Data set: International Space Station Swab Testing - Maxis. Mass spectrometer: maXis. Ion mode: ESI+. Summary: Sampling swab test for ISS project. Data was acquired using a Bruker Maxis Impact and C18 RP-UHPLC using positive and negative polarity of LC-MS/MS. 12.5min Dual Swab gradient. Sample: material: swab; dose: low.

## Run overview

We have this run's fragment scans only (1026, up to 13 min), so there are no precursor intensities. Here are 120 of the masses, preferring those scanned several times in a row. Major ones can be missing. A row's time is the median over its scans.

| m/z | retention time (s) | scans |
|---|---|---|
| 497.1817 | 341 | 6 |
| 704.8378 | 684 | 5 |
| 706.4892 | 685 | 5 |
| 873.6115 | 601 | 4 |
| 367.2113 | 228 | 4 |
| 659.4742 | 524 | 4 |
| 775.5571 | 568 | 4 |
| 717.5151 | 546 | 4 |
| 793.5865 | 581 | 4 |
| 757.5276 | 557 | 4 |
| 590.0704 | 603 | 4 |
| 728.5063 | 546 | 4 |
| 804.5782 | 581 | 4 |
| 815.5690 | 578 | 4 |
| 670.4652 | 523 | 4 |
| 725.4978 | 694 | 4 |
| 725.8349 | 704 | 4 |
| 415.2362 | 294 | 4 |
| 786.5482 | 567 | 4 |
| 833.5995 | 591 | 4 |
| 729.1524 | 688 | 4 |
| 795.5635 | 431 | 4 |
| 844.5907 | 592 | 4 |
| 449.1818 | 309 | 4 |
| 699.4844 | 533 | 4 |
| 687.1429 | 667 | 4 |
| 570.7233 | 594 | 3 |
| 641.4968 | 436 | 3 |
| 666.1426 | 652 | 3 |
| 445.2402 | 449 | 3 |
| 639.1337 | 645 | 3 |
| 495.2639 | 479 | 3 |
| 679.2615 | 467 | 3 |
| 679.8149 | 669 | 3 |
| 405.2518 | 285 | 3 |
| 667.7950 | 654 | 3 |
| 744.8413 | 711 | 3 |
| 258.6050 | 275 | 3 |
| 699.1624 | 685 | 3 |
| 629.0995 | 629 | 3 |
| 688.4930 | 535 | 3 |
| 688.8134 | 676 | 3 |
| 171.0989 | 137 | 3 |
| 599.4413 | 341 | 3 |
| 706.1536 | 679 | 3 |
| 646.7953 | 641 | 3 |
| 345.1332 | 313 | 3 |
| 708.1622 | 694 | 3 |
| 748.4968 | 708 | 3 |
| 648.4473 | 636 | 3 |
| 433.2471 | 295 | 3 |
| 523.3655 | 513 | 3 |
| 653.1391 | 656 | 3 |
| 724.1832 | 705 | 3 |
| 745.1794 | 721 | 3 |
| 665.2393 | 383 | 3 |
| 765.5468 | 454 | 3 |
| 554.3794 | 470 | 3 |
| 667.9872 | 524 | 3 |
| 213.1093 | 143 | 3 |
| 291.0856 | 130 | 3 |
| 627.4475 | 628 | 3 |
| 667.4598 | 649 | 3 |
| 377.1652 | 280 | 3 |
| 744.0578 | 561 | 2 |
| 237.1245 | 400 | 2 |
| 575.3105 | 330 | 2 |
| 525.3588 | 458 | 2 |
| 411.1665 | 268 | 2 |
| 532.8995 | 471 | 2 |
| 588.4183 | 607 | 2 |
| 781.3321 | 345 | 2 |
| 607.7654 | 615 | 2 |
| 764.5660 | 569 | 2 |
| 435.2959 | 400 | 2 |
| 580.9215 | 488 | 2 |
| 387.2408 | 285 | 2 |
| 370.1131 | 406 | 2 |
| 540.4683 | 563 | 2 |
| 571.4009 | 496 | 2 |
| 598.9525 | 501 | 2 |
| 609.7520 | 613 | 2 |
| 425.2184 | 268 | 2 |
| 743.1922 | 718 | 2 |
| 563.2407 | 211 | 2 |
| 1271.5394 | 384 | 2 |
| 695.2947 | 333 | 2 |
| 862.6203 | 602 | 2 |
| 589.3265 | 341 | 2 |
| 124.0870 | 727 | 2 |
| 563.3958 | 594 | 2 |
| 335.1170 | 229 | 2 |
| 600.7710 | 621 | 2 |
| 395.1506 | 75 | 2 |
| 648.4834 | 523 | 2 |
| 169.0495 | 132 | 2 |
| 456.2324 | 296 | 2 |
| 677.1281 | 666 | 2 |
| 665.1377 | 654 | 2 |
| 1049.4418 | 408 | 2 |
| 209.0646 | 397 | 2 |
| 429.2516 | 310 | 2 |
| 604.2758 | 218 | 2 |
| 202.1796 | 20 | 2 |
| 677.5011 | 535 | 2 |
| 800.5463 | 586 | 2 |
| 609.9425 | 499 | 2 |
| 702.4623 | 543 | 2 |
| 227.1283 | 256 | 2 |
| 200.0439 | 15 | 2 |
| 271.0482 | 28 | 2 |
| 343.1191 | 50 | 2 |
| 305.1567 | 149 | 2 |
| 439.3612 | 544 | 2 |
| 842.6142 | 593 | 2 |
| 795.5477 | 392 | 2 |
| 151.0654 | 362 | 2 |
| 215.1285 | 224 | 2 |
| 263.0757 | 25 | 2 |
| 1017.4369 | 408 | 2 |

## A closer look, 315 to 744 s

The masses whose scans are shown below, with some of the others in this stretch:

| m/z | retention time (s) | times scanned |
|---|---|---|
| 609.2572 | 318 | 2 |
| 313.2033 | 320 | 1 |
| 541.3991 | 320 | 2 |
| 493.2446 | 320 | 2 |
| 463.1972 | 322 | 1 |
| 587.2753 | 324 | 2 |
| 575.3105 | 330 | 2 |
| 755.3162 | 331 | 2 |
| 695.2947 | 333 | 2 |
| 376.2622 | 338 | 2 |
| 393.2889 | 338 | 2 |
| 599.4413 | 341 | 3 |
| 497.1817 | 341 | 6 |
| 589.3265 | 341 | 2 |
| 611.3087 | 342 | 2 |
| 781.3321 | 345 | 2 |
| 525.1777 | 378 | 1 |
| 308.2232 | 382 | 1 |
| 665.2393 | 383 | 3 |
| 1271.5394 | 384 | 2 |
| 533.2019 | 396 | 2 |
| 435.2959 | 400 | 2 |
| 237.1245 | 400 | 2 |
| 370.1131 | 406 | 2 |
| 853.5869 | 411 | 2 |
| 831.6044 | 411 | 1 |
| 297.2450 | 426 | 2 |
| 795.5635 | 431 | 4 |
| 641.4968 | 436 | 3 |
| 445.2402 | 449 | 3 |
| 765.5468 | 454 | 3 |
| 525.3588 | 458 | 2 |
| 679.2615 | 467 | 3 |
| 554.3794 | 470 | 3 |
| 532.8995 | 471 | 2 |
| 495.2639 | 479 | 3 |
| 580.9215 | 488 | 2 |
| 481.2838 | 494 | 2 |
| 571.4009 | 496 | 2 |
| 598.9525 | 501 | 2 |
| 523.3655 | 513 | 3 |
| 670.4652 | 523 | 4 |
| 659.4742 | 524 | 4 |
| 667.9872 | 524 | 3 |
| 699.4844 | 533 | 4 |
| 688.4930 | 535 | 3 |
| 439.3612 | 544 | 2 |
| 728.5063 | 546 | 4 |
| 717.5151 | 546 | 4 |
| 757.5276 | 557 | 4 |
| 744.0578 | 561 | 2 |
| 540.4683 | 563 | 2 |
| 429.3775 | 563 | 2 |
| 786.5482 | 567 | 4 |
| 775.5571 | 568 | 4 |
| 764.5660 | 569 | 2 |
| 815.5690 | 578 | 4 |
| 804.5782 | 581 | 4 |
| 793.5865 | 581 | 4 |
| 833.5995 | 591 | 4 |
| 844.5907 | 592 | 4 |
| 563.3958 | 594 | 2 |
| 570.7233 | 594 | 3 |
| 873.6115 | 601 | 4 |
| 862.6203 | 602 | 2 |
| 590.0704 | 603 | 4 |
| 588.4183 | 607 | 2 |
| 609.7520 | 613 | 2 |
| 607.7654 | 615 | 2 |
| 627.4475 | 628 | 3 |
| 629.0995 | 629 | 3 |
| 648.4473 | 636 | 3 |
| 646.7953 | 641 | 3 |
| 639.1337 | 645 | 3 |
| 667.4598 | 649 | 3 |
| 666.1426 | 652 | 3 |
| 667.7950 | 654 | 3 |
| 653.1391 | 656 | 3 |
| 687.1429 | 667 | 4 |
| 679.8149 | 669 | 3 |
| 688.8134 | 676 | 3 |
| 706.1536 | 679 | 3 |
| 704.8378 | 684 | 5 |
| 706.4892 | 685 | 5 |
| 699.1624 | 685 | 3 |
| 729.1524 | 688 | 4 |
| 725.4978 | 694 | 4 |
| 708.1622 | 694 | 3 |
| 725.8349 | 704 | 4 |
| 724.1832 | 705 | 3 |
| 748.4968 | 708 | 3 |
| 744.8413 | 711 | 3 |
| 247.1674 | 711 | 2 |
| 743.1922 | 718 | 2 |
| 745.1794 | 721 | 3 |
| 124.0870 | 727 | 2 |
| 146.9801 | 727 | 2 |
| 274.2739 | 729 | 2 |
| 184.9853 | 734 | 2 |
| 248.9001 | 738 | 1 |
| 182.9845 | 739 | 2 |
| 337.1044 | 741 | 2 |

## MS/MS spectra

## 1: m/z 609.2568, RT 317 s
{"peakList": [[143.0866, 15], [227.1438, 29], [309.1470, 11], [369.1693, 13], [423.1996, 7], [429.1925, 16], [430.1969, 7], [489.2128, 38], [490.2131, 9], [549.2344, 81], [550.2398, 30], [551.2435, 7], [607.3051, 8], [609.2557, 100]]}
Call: Likely formula C28H42O13 ([M+Na]+, ion C28H42NaO13+). This scan alone may not settle the call. Estimated probability 0.82.

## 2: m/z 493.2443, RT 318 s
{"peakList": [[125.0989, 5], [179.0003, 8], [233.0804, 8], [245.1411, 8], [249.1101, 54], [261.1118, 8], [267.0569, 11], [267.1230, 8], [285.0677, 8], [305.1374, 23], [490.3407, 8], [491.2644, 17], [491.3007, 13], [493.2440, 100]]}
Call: Likely formula C24H38O9 ([M+Na]+, ion C24H38NaO9+). This scan alone may not settle the call. Estimated probability 0.76.

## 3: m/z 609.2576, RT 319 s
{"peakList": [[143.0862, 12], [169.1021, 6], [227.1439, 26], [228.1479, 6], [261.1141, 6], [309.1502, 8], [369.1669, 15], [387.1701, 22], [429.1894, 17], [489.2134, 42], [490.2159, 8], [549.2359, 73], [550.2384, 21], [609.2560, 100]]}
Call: Likely formula C28H42O13 ([M+Na]+, ion C28H42NaO13+). This scan alone may not settle the call. Estimated probability 0.84.

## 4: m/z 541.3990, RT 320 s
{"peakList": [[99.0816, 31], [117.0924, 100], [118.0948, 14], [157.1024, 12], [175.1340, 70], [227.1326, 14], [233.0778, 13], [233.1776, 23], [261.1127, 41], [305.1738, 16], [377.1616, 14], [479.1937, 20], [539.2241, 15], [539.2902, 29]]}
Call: Likely PPG (9), CC(O)COC(C)COC(C)COC(C)COC(C)COC(C)COC(C)COC(C)COC(C)CO (C27H56O10, [M+H]+). Estimated probability 0.85. Likely class: Organooxygen compounds.
Candidates for C27H56O10 [M+H]+, with the chance of each: PPG (9), CC(O)COC(C)COC(C)COC(C)COC(C)COC(C)COC(C)COC(C)COC(C)CO, p=0.85 | other, p=0.15

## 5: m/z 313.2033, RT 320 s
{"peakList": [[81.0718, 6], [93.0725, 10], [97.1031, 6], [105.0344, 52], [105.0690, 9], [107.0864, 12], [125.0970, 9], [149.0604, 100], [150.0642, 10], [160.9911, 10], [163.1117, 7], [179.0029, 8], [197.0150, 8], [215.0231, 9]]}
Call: Best ion formula, uncertain: C17H29O5+. This scan alone may not settle the call. Estimated probability 0.73.

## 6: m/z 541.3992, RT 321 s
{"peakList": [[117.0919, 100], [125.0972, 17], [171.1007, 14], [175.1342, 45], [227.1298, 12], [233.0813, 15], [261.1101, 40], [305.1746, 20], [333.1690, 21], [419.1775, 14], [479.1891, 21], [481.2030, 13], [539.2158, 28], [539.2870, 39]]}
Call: Assigned product ions: 175.1342 C9H19O3+, 125.0972 C8H13O+, 117.0919 C6H13O2+. [M+H]+ of C27H56O10; a weak lead is PPG (9), CC(O)COC(C)COC(C)COC(C)COC(C)COC(C)COC(C)COC(C)COC(C)CO or something close to it.

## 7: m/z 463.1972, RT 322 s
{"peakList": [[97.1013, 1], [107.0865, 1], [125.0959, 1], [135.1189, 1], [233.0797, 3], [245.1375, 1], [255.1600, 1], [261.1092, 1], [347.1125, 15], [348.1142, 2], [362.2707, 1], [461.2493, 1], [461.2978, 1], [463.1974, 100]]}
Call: Best ion formula, uncertain: C22H32NaO9+. Estimated probability 0.50.

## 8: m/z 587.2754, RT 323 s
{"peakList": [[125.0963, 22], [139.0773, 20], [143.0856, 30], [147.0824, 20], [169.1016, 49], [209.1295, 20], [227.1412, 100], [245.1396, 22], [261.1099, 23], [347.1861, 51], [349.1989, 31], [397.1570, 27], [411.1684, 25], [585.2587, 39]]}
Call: Best ion formula, uncertain: C28H43O13+. This ion alone may not settle the call. Estimated probability 0.52.

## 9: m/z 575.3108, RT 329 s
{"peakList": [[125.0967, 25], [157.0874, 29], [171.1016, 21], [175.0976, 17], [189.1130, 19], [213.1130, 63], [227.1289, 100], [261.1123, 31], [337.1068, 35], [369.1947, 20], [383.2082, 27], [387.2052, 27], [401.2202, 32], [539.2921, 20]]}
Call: Fragment formulas: 401.2202 C20H33O8+, 261.1123 C15H17O4+, 227.1289 C12H19O4+, 213.1130 C11H17O4+. Best ion formula, uncertain: C28H47O12+.

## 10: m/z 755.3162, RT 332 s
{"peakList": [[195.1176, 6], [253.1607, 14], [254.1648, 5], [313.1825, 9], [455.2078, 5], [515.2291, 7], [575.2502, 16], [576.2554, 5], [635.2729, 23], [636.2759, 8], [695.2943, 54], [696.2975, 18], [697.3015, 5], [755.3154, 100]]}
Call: Best ion formula, uncertain: C34H52NaO17+. Estimated probability 0.67.

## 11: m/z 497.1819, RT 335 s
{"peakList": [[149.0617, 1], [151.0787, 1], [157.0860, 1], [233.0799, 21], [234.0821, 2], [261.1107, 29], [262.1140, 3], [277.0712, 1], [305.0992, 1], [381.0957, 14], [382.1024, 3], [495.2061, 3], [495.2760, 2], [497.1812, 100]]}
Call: Likely formula C25H30O9 ([M+Na]+, ion C25H30NaO9+). This scan alone may not settle the call. Estimated probability 0.74.

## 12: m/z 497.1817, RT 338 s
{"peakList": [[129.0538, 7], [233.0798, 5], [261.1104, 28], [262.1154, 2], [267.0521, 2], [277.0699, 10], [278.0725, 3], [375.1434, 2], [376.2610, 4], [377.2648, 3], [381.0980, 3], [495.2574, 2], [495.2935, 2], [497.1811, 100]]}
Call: Likely formula C25H30O9 ([M+Na]+, ion C25H30NaO9+). Estimated probability 0.86. Likely class: Benzene and substituted derivatives. This scan alone may not settle the call.

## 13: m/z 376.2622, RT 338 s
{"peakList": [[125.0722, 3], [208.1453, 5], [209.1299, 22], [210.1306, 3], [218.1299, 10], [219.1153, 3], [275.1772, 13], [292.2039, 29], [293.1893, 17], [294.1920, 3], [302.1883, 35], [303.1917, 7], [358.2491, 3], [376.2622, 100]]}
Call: Likely CC(C)(C)C(=O)Nc1cc(NC(=O)C(C)(C)C)cc(NC(=O)C(C)(C)C)c1 (C21H33N3O3, [M+H]+). Estimated probability 0.71. Likely class: Benzene and substituted derivatives.
Candidates for C21H33N3O3 [M+H]+, with the chance of each: CC(C)(C)C(=O)Nc1cc(NC(=O)C(C)(C)C)cc(NC(=O)C(C)(C)C)c1, p=0.71 | other, p=0.29

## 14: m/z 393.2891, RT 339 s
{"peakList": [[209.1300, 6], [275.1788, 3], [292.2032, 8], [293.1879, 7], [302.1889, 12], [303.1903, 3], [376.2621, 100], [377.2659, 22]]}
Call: Elutes with scan 13, and the two masses fit one molecule, C21H33N3O3, as [M+H]+ there and [M+NH4]+ here. Fragments: 376.2621 C21H34N3O3+, 292.2032 C16H26N3O2+. [M+NH4]+ of C21H33N3O3; best candidate, uncertain: CC(C)(C)C(=O)Nc1cc(NC(=O)C(C)(C)C)cc(NC(=O)C(C)(C)C)c1. Estimated probability 0.67. Likely class: Benzene and substituted derivatives.
Candidates for C21H33N3O3 [M+NH4]+, with the chance of each: CC(C)(C)C(=O)Nc1cc(NC(=O)C(C)(C)C)cc(NC(=O)C(C)(C)C)c1, p=0.67 | N-[3,5-bis(2-methylbutanoylamino)phenyl]-2-methylbutanamide, CCC(C)C(=O)Nc1cc(NC(=O)C(C)CC)cc(NC(=O)C(C)CC)c1, p=0.05 | other, p=0.28

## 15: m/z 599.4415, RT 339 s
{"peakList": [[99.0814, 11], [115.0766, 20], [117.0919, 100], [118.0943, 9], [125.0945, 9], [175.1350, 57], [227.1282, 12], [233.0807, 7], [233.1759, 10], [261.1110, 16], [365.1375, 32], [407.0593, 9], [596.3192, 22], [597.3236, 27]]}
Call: Fragment formulas: 261.1110 C15H17O4+, 175.1350 C9H19O3+, 117.0919 C6H13O2+, 115.0766 C6H11O2+. Likely PPG (10), CC(O)COC(C)COC(C)COC(C)COC(C)COC(C)COC(C)COC(C)COC(C)COC(C)CO or a close isomer (C30H62O11, [M+H]+). Estimated probability 0.73. Likely class: Organooxygen compounds.
Candidates for C30H62O11 [M+H]+, with the chance of each: PPG (10), CC(O)COC(C)COC(C)COC(C)COC(C)COC(C)COC(C)COC(C)COC(C)COC(C)CO, p=0.45 | CC(O)COC(C)COC(C)COC(C)COC(C)COCC(C)OCC(C)OCC(C)OCC(C)OCC(C)O, p=0.22 | other, p=0.33

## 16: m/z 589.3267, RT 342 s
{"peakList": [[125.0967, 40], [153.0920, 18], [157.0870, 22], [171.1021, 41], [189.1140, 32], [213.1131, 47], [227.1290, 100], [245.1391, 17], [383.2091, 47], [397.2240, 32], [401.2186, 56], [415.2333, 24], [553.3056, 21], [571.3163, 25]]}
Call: Best ion formula, uncertain: C29H49O12+.

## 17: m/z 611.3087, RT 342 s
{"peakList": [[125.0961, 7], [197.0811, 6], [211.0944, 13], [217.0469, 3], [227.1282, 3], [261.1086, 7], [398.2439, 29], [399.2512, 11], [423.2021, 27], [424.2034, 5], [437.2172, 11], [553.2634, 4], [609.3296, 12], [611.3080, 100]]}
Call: Best ion formula, uncertain: C29H48NaO12+.

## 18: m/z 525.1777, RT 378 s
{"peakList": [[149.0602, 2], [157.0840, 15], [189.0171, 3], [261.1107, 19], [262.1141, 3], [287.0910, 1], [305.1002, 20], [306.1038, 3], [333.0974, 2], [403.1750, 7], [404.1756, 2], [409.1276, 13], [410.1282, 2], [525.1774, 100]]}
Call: Peaks explained: 157.0840 C6H14NaO3+, 149.0602 C9H9O2+. Best ion formula, uncertain: C26H30NaO10+. Estimated probability 0.51.

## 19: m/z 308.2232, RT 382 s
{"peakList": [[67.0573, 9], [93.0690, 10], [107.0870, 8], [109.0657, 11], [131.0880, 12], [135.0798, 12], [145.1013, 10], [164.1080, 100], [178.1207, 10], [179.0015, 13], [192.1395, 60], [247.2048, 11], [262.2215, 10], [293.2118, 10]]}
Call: Assigned product ions: 247.2048 C17H27O+, 192.1395 C12H18NO+, 164.1080 C10H14NO+, 135.0798 C9H11O+. Best ion formula, uncertain: C18H30NO3+. Estimated probability 0.83.

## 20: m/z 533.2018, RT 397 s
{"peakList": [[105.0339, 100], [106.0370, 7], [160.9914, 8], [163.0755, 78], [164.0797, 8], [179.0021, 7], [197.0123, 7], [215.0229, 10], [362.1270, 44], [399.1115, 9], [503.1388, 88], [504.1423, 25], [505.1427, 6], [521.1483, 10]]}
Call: Best ion formula, uncertain: C26H26FN8O4+. This spectrum alone may not be enough to confirm it. Estimated probability 0.52.
Candidates for C26H25FN8O4 [M+H]+, with the chance of each: C#CCN(Cc1cc2c(=O)[nH]c(C)nc2cc1C)c1ccc(C(=O)NC(CCc2nn[nH]n2)C(=O)O)c(F)c1, p=0.36 | other, p=0.64

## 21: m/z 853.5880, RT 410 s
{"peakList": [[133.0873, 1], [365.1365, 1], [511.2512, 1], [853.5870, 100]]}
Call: The ion is C42H86NaO15+. Estimated probability 0.93. Likely class: Organooxygen compounds. This ion alone may not settle the call.

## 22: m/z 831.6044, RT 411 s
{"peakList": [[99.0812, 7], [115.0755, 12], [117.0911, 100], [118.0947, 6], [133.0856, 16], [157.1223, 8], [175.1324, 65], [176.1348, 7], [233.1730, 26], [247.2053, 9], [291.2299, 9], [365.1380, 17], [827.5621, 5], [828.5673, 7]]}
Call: Assigned product ions: 291.2299 C19H31O2+, 233.1730 C12H25O4+, 175.1324 C9H19O3+, 133.0856 C6H13O3+, 117.0911 C6H13O2+, 115.0755 C6H11O2+. [M+H]+ of C42H86O15; best candidate, uncertain: CC(O)COC(C)COC(C)COC(C)COC(C)COC(C)COC(C)COC(C)COC(C)COC(C)COC(C)COC(C)COC(C)COC(C)CO. Estimated probability 0.69. Likely class: Organooxygen compounds.
Candidates for C42H86O15 [M+H]+, with the chance of each: CC(O)COC(C)COC(C)COC(C)COC(C)COC(C)COC(C)COC(C)COC(C)COC(C)COC(C)COC(C)COC(C)COC(C)CO, p=0.69 | OCCCOCCCOCCCOCCCOCCCOCCCOCCCOCCCOCCCOCCCOCCCOCCCOCCCOCCCO, p=0.03 | other, p=0.28

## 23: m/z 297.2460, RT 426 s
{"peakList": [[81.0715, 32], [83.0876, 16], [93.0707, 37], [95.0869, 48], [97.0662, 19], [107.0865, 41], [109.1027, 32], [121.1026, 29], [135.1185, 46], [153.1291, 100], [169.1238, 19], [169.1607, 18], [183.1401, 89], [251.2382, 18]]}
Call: The ion is C18H33O3+. Estimated probability 1.00.

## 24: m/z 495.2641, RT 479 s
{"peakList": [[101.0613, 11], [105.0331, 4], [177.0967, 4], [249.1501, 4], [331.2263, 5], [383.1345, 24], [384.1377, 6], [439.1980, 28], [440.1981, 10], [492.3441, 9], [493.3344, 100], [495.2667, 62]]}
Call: Best ion formula, uncertain: C30H40O4P+. This scan alone may not settle the call. Much of the strong signal is not assigned to this ion.

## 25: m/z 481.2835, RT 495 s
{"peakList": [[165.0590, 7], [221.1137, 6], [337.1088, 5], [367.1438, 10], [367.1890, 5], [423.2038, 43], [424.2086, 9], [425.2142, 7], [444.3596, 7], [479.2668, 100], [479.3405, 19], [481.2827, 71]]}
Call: Likely formula C32H36N2O2 ([M+H]+, ion C32H37N2O2+).

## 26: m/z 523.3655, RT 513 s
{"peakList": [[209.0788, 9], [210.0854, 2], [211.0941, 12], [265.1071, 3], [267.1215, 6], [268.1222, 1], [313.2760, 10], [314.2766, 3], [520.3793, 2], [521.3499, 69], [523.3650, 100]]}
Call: Best ion formula, uncertain: C28H52NaO7+.

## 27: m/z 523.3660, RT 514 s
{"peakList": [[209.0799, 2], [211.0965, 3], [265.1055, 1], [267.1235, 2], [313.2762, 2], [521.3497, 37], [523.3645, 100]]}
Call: Best ion formula, uncertain: C28H52NaO7+. This scan alone may not settle the call.

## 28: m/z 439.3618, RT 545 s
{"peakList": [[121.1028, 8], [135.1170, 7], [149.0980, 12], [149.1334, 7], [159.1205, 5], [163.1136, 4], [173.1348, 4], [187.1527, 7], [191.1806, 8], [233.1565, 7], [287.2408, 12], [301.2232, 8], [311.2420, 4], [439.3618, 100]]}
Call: Best ion formula, uncertain: C30H47O2+. This scan alone may not settle the call. Estimated probability 0.71.

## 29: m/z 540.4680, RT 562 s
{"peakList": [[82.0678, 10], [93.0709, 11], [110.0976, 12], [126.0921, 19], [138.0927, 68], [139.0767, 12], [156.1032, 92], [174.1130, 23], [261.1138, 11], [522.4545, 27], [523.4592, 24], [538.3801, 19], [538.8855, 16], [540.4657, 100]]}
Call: Likely the lipid Cer 32:2;O4 (C32H61NO5, [M+H]+). This scan alone may not settle the call. Estimated probability 0.81.

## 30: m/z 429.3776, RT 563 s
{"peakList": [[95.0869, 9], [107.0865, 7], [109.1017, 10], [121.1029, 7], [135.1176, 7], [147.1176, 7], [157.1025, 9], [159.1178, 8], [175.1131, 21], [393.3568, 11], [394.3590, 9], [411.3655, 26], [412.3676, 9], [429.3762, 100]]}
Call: Best ion formula, uncertain: C29H49O2+. Estimated probability 0.53.

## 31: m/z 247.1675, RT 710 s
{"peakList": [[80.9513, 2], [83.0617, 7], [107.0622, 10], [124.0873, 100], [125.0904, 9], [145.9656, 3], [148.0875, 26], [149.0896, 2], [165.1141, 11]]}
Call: Best ion formula, uncertain: C12H19N6+. Estimated probability 0.74.

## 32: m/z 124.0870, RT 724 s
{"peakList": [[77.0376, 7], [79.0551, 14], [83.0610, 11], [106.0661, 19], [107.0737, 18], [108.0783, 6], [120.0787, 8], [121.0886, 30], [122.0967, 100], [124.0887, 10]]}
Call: Best ion formula, uncertain: C6H10N3+. May be an in-source fragment. Much of the strong signal is not assigned to this ion.

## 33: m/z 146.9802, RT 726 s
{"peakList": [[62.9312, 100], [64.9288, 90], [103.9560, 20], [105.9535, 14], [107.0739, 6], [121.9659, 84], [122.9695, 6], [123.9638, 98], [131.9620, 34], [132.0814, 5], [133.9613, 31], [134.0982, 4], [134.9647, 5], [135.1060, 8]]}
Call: Likely inorganic or metal-containing ion. Estimated probability 0.80.

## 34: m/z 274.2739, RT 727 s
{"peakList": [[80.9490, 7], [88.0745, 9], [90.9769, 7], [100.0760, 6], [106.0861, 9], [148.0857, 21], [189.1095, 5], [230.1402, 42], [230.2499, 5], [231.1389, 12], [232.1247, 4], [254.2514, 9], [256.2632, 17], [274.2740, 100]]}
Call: Best ion formula, uncertain: C16H36NO2+. This scan alone may not settle the call.

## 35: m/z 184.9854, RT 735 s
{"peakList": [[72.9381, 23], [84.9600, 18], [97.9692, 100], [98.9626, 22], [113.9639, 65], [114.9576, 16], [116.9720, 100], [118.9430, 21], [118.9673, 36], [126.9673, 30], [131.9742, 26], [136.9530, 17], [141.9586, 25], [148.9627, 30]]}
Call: Likely inorganic or metal-containing ion. Estimated probability 0.80.

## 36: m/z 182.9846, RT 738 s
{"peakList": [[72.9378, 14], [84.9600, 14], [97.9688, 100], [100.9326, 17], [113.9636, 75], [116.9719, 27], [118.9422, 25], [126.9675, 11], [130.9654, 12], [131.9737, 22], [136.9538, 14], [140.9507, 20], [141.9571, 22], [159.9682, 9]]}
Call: Likely inorganic or metal-containing ion. Estimated probability 0.80.

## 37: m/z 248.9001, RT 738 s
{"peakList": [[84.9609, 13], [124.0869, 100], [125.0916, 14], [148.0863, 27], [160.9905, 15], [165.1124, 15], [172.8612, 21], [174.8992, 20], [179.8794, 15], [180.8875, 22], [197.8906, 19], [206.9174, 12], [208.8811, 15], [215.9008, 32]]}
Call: Likely inorganic or metal-containing ion. This scan alone may not settle the call. Estimated probability 0.72.

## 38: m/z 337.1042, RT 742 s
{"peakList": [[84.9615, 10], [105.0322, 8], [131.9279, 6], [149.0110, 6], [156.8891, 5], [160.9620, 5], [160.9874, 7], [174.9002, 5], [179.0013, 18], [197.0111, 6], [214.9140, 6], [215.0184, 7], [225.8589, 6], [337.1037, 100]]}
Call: The ion is C18H18NaO5+. This ion alone may not settle the call.

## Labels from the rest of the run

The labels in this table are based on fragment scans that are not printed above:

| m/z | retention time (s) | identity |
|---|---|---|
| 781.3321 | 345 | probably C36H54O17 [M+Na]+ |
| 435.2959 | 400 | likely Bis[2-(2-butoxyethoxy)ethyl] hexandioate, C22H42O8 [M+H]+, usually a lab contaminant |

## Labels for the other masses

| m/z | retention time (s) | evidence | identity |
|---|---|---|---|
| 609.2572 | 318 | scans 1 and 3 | probably C28H42O13 [M+Na]+ |
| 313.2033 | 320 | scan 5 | tentatively C17H29O5+ |
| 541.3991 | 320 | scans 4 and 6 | likely PPG (9), C27H56O10 [M+H]+, usually a lab contaminant |
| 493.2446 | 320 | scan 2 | probably C24H38O9 [M+Na]+ |
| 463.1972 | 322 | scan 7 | tentatively C22H32NaO9+ |
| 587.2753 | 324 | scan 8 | tentatively C28H43O13+ |
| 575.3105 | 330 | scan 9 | tentatively C28H47O12+ |
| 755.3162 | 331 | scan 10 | tentatively C34H52NaO17+ |
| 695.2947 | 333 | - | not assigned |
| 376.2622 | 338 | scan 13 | likely CC(C)(C)C(=O)Nc1cc(NC(=O)C(C)(C)C)cc(NC(=O)C(C)(C)C)c1, C21H33N3O3 [M+H]+, usually a lab contaminant |
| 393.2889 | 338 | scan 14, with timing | probably [M+NH4]+ of the molecule that gives 376.2622 (C21H33N3O3), usually a lab contaminant |
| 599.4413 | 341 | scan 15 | likely PPG (10) or an isomer, C30H62O11 [M+H]+, usually a lab contaminant |
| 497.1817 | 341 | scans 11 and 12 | probably C25H30O9 [M+Na]+ |
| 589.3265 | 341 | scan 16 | tentatively C29H49O12+ |
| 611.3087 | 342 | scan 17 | tentatively C29H48NaO12+ |
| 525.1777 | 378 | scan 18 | tentatively C26H30NaO10+ |
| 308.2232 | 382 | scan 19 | tentatively C18H30NO3+ |
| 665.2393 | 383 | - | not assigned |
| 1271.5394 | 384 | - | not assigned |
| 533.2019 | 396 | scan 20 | tentatively C26H26FN8O4+ |
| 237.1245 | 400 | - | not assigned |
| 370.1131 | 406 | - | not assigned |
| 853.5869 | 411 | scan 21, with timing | probably [M+Na]+ of the molecule that gives 831.6044 (C42H86O15), usually a lab contaminant |
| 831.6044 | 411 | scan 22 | tentatively CC(O)COC(C)COC(C)COC(C)COC(C)COC(C)COC(C)COC(C)COC(C)COC(C)COC(C)COC(C)COC(C)COC(C)CO, C42H86O15 [M+H]+, usually a lab contaminant |
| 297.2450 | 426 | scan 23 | C18H33O3+ |
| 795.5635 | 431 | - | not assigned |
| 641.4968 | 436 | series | likely a PEG-type polymer or detergent, one of a series with steps of C2H4O |
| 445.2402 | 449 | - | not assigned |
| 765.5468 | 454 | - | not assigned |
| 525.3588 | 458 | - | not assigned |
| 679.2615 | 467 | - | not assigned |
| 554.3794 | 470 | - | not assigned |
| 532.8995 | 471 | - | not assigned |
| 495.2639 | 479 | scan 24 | tentatively C30H40O4P+ (the spectrum may be mixed) |
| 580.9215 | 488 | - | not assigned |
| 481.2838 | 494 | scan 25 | probably C32H36N2O2 [M+H]+ |
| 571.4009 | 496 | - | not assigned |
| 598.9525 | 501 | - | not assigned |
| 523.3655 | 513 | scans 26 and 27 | tentatively C28H52NaO7+ |
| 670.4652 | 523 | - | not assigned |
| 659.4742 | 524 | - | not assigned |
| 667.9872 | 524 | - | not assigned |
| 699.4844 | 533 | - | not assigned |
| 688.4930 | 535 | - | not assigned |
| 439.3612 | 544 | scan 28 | tentatively C30H47O2+ |
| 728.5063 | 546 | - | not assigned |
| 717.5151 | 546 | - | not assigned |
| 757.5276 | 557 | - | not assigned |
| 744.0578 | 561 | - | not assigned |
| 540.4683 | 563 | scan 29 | likely Cer 32:2;O4, C32H61NO5 [M+H]+ |
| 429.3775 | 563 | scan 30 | tentatively C29H49O2+ |
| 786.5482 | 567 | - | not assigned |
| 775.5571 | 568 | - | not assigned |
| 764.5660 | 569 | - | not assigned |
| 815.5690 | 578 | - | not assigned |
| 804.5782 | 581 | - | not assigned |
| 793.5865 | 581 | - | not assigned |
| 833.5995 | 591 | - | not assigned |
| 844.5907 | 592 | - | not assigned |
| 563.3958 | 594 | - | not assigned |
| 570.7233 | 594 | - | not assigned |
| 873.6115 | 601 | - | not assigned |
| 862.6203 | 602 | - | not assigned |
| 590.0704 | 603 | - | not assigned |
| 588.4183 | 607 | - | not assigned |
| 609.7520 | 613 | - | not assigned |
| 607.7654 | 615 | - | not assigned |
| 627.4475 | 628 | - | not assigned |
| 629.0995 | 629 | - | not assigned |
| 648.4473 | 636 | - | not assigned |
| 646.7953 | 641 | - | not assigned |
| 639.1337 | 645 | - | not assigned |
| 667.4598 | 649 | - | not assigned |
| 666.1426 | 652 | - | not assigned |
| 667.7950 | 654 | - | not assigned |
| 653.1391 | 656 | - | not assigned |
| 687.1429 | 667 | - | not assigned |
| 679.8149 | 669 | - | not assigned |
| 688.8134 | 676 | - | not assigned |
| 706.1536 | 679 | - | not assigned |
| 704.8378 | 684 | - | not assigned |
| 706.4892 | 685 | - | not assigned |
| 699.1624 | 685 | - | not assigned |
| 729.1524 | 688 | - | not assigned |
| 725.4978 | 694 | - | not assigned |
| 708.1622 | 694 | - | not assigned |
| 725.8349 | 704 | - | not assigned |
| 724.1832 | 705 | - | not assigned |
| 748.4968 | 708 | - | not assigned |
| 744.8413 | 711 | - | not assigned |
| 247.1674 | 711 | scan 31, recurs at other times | tentatively C12H19N6+ (perhaps background, or a peak's tail) |
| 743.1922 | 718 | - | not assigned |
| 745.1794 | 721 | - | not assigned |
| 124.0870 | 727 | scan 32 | tentatively C6H10N3+ (the spectrum may be mixed) |
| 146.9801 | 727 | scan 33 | probably an inorganic or metal-containing ion |
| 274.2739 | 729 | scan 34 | tentatively C16H36NO2+ |
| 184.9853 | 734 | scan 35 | probably an inorganic or metal-containing ion |
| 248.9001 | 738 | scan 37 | probably an inorganic or metal-containing ion |
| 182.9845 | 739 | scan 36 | probably an inorganic or metal-containing ion |
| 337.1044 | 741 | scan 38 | probably C18H18NaO5+ |

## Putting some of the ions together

- At 338 s, 2 masses probably come from one molecule, likely CC(C)(C)C(=O)Nc1cc(NC(=O)C(C)(C)C)cc(NC(=O)C(C)(C)C)c1 (C21H33N3O3), usually a lab contaminant: 376.2622 [M+H]+ and 393.2889 [M+NH4]+.
- At 411 s, 2 masses probably come from one molecule, tentatively CC(O)COC(C)COC(C)COC(C)COC(C)COC(C)COC(C)COC(C)COC(C)COC(C)COC(C)COC(C)COC(C)COC(C)CO (C42H86O15), usually a lab contaminant: 831.6044 [M+H]+ and 853.5869 [M+Na]+.